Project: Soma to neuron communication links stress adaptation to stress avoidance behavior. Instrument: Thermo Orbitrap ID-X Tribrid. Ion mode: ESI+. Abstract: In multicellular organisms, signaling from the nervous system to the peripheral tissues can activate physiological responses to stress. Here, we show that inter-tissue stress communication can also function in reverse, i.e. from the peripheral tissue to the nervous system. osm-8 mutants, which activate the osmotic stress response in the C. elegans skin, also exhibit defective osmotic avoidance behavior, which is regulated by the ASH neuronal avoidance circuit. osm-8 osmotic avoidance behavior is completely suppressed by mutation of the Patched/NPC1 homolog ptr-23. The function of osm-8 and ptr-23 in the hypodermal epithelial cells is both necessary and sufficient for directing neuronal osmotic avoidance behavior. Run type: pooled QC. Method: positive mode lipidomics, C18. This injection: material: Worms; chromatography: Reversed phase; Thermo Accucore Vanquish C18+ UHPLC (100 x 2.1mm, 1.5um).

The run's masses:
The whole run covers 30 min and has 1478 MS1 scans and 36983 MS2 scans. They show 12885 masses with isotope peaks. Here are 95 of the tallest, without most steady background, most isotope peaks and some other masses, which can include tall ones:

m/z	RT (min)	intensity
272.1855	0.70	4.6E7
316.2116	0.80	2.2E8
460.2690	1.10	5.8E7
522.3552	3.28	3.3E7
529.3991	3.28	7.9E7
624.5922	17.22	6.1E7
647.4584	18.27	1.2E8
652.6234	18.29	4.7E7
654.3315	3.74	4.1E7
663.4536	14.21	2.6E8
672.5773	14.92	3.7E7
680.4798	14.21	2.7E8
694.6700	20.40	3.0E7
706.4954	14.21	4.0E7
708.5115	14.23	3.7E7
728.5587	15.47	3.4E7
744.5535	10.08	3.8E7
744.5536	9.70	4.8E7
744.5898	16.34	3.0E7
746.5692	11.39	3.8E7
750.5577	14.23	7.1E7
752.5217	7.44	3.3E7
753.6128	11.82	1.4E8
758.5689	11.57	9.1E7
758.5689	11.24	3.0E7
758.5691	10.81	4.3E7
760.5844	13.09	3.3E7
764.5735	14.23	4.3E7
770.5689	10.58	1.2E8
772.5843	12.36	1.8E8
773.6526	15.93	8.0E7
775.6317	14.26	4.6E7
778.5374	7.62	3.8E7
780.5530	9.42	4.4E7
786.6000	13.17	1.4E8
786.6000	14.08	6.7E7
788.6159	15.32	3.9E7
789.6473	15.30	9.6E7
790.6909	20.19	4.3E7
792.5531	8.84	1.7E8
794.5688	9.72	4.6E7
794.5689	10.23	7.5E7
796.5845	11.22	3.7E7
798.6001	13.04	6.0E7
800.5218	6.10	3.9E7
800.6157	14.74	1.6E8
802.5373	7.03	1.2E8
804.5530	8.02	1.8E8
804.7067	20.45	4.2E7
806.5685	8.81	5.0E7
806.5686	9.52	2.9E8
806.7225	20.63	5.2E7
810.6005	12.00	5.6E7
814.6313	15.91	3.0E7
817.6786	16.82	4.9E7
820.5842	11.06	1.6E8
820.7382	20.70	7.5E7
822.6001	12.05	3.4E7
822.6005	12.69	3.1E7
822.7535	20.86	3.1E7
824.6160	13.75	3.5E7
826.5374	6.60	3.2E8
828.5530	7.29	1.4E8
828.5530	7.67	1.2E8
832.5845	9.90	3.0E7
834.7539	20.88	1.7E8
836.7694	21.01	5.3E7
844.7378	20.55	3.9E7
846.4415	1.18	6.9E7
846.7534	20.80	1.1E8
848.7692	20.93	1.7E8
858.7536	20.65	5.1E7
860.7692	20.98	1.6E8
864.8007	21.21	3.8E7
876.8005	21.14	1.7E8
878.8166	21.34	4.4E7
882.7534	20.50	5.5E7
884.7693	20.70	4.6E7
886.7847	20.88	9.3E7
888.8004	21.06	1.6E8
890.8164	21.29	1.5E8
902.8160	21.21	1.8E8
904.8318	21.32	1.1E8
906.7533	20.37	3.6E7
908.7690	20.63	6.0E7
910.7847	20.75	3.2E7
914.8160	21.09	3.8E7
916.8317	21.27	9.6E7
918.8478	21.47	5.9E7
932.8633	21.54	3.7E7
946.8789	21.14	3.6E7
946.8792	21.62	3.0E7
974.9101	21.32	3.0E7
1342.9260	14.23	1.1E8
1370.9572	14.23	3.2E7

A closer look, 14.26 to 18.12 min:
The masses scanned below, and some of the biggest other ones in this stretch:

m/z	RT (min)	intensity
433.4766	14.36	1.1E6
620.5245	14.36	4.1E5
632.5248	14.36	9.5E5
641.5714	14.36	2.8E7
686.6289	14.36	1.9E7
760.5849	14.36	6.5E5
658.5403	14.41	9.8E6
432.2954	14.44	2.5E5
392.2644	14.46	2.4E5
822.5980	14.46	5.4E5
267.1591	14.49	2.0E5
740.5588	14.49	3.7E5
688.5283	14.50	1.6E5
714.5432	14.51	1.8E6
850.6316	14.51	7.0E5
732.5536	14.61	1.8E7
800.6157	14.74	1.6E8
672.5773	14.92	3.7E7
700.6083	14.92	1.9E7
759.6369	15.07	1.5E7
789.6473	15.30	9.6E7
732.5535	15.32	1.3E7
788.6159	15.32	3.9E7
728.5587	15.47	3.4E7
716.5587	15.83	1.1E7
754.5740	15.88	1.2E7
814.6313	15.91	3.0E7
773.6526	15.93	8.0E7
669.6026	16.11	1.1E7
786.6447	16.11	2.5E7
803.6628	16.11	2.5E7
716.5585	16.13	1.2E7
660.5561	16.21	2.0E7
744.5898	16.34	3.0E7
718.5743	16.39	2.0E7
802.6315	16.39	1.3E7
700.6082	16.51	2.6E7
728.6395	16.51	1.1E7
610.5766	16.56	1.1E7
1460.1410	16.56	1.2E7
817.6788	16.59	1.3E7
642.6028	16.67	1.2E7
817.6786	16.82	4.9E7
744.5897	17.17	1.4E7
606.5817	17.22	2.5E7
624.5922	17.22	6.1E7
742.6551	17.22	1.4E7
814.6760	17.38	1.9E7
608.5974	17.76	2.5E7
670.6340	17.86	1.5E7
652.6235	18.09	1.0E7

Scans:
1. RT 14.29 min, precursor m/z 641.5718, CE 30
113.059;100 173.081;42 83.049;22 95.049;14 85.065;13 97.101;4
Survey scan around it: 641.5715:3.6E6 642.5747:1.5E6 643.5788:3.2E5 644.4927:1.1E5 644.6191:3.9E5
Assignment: Ion formula probably C39H77O6+.
Peaks:
m/z 83.049 C5H7O+
m/z 85.065 C5H9O+
m/z 95.049 C6H7O+
m/z 97.101 C7H13+
m/z 113.059 C6H9O2+
m/z 173.081 C8H13O4+

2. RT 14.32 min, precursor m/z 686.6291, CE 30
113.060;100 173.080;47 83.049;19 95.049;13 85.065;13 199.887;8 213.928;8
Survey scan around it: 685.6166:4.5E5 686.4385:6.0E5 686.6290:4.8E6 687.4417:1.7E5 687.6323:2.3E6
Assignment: Ion C41H84NO6+; neutral C41H80O6, RDBE 2; structure open.
Peaks:
m/z 83.049 C5H7O+
m/z 85.065 C5H9O+
m/z 95.049 C6H7O+
m/z 113.060 C6H9O2+
m/z 173.080 C8H13O4+

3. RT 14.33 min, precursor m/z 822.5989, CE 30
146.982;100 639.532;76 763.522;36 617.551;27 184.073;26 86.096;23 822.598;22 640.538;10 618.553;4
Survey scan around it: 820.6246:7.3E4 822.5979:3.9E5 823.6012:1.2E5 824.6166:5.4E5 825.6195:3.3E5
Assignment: Ion formula probably C45H86NNaO8P+.
Peaks:
m/z 86.096 C5H12N+
m/z 146.982 C2H5NaO4P+
m/z 763.522 C42H77NaO8P+ (loss of C3H9N)
m/z 822.598 C45H86NNaO8P+ precursor

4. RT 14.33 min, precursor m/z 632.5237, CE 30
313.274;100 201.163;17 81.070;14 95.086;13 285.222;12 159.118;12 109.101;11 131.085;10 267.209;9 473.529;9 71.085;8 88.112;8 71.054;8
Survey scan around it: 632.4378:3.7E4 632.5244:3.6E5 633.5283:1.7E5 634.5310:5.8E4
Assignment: Likely formula C39H66O5 ([M+NH4]+, ion C39H70NO5+). Likely class: Glycerolipids.
Peaks:
m/z 71.085 C5H11+
m/z 81.070 C6H9+
m/z 95.086 C7H11+
m/z 109.101 C8H13+
m/z 131.085 C10H11+
m/z 201.163 C15H21+
m/z 285.222 C20H29O+
m/z 313.274 C19H37O3+

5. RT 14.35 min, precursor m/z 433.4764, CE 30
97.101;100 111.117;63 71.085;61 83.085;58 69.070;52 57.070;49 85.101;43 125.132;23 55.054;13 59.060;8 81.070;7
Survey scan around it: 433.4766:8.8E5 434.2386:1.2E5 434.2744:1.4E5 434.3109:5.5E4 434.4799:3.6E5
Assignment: Level 4: C31H61+.
Peaks:
m/z 55.054 C4H7+
m/z 57.070 C4H9+
m/z 69.070 C5H9+
m/z 71.085 C5H11+
m/z 81.070 C6H9+
m/z 83.085 C6H11+
m/z 85.101 C6H13+
m/z 97.101 C7H13+
m/z 111.117 C8H15+
m/z 125.132 C9H17+

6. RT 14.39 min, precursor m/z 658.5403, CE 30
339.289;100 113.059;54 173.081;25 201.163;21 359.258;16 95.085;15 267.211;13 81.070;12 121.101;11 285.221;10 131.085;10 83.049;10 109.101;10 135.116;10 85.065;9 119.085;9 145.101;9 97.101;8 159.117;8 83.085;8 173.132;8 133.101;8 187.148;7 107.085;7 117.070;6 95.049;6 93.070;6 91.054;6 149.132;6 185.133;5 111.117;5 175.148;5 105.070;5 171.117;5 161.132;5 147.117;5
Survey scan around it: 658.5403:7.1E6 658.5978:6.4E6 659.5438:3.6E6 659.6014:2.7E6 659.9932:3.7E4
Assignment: Ion formula probably C41H72NO5+.
Peaks:
m/z 81.070 C6H9+
m/z 83.049 C5H7O+
m/z 83.085 C6H11+
m/z 85.065 C5H9O+
m/z 91.054 C7H7+
m/z 93.070 C7H9+
m/z 95.049 C6H7O+
m/z 95.085 C7H11+
m/z 97.101 C7H13+
m/z 105.070 C8H9+
m/z 107.085 C8H11+
m/z 109.101 C8H13+
m/z 111.117 C8H15+
m/z 113.059 C6H9O2+
m/z 117.070 C9H9+
m/z 119.085 C9H11+
m/z 121.101 C9H13+
m/z 131.085 C10H11+
m/z 133.101 C10H13+
m/z 135.116 C10H15+
m/z 145.101 C11H13+
m/z 147.117 C11H15+
m/z 149.132 C11H17+
m/z 159.117 C12H15+
m/z 161.132 C12H17+
m/z 171.117 C13H15+
m/z 173.081 C8H13O4+
m/z 173.132 C13H17+
m/z 175.148 C13H19+
m/z 185.133 C14H17+
m/z 187.148 C14H19+
m/z 201.163 C15H21+
m/z 267.211 C20H27+
m/z 285.221 C20H29O+
m/z 339.289 C21H39O3+
m/z 359.258 C23H35O3+

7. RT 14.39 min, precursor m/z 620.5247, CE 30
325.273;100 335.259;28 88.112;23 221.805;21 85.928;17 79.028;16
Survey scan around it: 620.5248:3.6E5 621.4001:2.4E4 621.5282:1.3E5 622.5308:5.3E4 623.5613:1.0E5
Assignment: Composition C38H70NO5+; not identified further.
Peaks:
m/z 325.273 C20H37O3+
m/z 335.259 C24H33N+•

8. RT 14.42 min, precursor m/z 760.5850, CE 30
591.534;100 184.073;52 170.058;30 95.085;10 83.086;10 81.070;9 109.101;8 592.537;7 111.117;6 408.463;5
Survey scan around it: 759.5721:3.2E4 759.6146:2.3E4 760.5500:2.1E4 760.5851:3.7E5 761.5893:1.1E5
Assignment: Level 3: PC 34:1 | C42H82NO8P | [M+H]+.
Peaks:
m/z 81.070 C6H9+
m/z 83.086 C6H11+
m/z 95.085 C7H11+
m/z 109.101 C8H13+
m/z 111.117 C8H15+
m/z 170.058 C4H13NO4P+
m/z 184.073 C5H15NO4P+
m/z 591.534 C38H71O4+ (loss of C4H12NO4P)

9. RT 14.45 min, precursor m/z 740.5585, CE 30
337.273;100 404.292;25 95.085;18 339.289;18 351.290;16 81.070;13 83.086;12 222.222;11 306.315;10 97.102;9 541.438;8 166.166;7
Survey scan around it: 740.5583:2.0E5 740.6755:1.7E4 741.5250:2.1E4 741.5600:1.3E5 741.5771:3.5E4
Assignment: Composition C42H79NO7P+; not identified further.
Peaks:
m/z 81.070 C6H9+
m/z 83.086 C6H11+
m/z 95.085 C7H11+
m/z 97.102 C7H13+
m/z 222.222 C15H28N+
m/z 306.315 C21H40N+
m/z 337.273 C21H37O3+
m/z 339.289 C21H39O3+
m/z 351.290 C22H39O3+
m/z 404.292 C21H43NO4P+
m/z 541.438 C32H62O4P+ (loss of C10H17NO3)

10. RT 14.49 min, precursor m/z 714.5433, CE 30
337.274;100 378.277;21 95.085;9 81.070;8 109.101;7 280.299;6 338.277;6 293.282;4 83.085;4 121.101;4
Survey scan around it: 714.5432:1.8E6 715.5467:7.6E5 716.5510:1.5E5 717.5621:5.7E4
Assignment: Composition C40H77NO7P+; not identified further.
Peaks:
m/z 81.070 C6H9+
m/z 83.085 C6H11+
m/z 95.085 C7H11+
m/z 109.101 C8H13+
m/z 121.101 C9H13+
m/z 280.299 C19H38N+
m/z 293.282 C20H37O+
m/z 337.274 C21H37O3+
m/z 378.277 C19H41NO4P+

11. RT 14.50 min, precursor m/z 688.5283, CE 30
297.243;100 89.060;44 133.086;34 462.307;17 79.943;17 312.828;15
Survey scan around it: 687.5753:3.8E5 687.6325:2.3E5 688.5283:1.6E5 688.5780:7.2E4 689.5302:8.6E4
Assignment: Composition C38H75NO7P+; not identified further.

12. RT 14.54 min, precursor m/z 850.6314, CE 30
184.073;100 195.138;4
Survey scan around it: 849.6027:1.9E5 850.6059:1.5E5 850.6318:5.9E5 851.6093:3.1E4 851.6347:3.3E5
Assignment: Composition C49H89NO8P+; not identified further.
Peaks:
m/z 184.073 C5H15NO4P+
m/z 195.138 C12H19O2+

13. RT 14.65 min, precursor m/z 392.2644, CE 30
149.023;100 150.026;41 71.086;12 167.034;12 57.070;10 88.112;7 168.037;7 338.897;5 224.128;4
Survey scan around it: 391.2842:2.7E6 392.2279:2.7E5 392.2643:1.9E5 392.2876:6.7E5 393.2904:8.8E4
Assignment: Ion formula probably C19H38NO7+. This ion alone may not settle the call. The spectrum may be mixed.
Peaks:
m/z 57.070 C4H9+
m/z 71.086 C5H11+
m/z 88.112 C5H14N+
m/z 149.023 C8H5O3+
m/z 167.034 C8H7O4+

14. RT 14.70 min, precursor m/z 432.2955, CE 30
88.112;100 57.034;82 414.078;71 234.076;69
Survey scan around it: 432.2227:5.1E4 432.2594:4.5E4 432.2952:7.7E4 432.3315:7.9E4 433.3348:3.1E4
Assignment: Ion formula probably C22H42NO7+. A better scan would help confirm this. The spectrum may be mixed.
Peaks:
m/z 57.034 C3H5O+
m/z 88.112 C5H14N+

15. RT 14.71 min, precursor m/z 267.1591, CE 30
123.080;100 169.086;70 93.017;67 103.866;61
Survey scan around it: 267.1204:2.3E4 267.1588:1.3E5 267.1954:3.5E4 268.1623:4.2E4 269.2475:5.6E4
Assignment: Ion formula probably C15H23O4+.
Peaks:
m/z 123.080 C8H11O+ (loss of C7H12O3)
m/z 169.086 C9H13O3+ (loss of C6H10O)

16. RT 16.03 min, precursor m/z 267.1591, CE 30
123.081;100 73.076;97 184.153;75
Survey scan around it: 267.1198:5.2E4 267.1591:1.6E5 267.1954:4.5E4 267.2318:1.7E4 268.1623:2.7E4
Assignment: Ion formula probably C15H23O4+.

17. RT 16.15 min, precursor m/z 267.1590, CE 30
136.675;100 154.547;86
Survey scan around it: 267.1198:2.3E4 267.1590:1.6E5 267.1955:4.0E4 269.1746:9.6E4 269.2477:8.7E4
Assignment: Composition C15H23O4+; not identified further. A better scan would help confirm this. Some main peaks are unassigned, so the spectrum may be mixed.

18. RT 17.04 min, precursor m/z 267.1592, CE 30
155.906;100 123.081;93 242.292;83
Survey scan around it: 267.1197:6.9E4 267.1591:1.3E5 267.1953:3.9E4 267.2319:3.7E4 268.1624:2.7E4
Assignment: Ion formula probably C15H23O4+. A better scan would help confirm this. The spectrum may be mixed.

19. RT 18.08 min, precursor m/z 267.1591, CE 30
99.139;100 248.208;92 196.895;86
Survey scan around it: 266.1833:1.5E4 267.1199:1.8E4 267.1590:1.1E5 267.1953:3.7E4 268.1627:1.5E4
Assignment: Ion formula probably C15H23O4+. A better scan would help confirm this. Some main peaks are unassigned, so the spectrum may be mixed.

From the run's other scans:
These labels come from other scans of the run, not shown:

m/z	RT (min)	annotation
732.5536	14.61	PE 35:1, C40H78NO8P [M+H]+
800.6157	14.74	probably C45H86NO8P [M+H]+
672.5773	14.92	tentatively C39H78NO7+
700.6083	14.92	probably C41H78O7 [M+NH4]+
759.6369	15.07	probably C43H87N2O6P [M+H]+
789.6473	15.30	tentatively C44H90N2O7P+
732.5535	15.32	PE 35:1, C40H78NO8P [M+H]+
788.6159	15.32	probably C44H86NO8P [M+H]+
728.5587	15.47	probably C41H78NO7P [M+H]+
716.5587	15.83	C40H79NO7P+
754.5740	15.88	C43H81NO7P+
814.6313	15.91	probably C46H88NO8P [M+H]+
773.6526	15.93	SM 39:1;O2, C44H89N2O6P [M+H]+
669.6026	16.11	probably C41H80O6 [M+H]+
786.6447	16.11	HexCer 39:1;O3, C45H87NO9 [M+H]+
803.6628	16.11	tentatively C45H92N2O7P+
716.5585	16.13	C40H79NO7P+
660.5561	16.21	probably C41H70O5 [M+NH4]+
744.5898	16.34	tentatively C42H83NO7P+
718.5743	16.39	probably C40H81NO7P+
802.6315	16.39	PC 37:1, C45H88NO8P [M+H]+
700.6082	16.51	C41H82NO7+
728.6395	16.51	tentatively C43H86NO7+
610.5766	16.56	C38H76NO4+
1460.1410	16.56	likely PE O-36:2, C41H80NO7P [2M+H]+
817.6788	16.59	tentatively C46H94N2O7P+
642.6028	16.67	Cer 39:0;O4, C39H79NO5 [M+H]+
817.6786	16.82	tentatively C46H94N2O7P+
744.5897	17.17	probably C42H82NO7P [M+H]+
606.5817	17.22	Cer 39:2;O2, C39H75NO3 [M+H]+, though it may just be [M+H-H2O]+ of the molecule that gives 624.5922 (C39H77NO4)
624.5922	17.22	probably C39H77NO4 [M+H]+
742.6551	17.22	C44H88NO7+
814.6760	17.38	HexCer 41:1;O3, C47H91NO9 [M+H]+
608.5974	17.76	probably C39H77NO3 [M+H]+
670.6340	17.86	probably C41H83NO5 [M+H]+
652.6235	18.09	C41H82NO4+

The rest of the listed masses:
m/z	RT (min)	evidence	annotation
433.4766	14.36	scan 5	C31H61+
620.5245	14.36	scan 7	C38H70NO5+
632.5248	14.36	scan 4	probably C39H66O5 [M+NH4]+
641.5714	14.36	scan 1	tentatively C39H77O6+
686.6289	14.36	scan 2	C41H84NO6+
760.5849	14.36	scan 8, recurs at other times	PC 34:1, C42H82NO8P [M+H]+ (perhaps background, or a peak's tail)
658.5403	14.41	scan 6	tentatively C41H72NO5+
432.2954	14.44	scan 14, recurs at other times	tentatively C22H42NO7+ (the spectrum may be mixed) (perhaps background, or a peak's tail)
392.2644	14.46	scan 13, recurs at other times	tentatively C19H38NO7+ (the spectrum may be mixed) (perhaps background, or a peak's tail)
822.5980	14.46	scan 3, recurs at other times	tentatively C45H86NNaO8P+ (perhaps background, or a peak's tail)
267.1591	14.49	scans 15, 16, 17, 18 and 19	tentatively C15H23O4+
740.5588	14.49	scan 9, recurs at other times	C42H79NO7P+ (perhaps background, or a peak's tail)
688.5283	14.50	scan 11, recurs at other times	probably C38H75NO7P+ (perhaps background, or a peak's tail)
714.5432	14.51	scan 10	C40H77NO7P+
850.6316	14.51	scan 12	C49H89NO8P+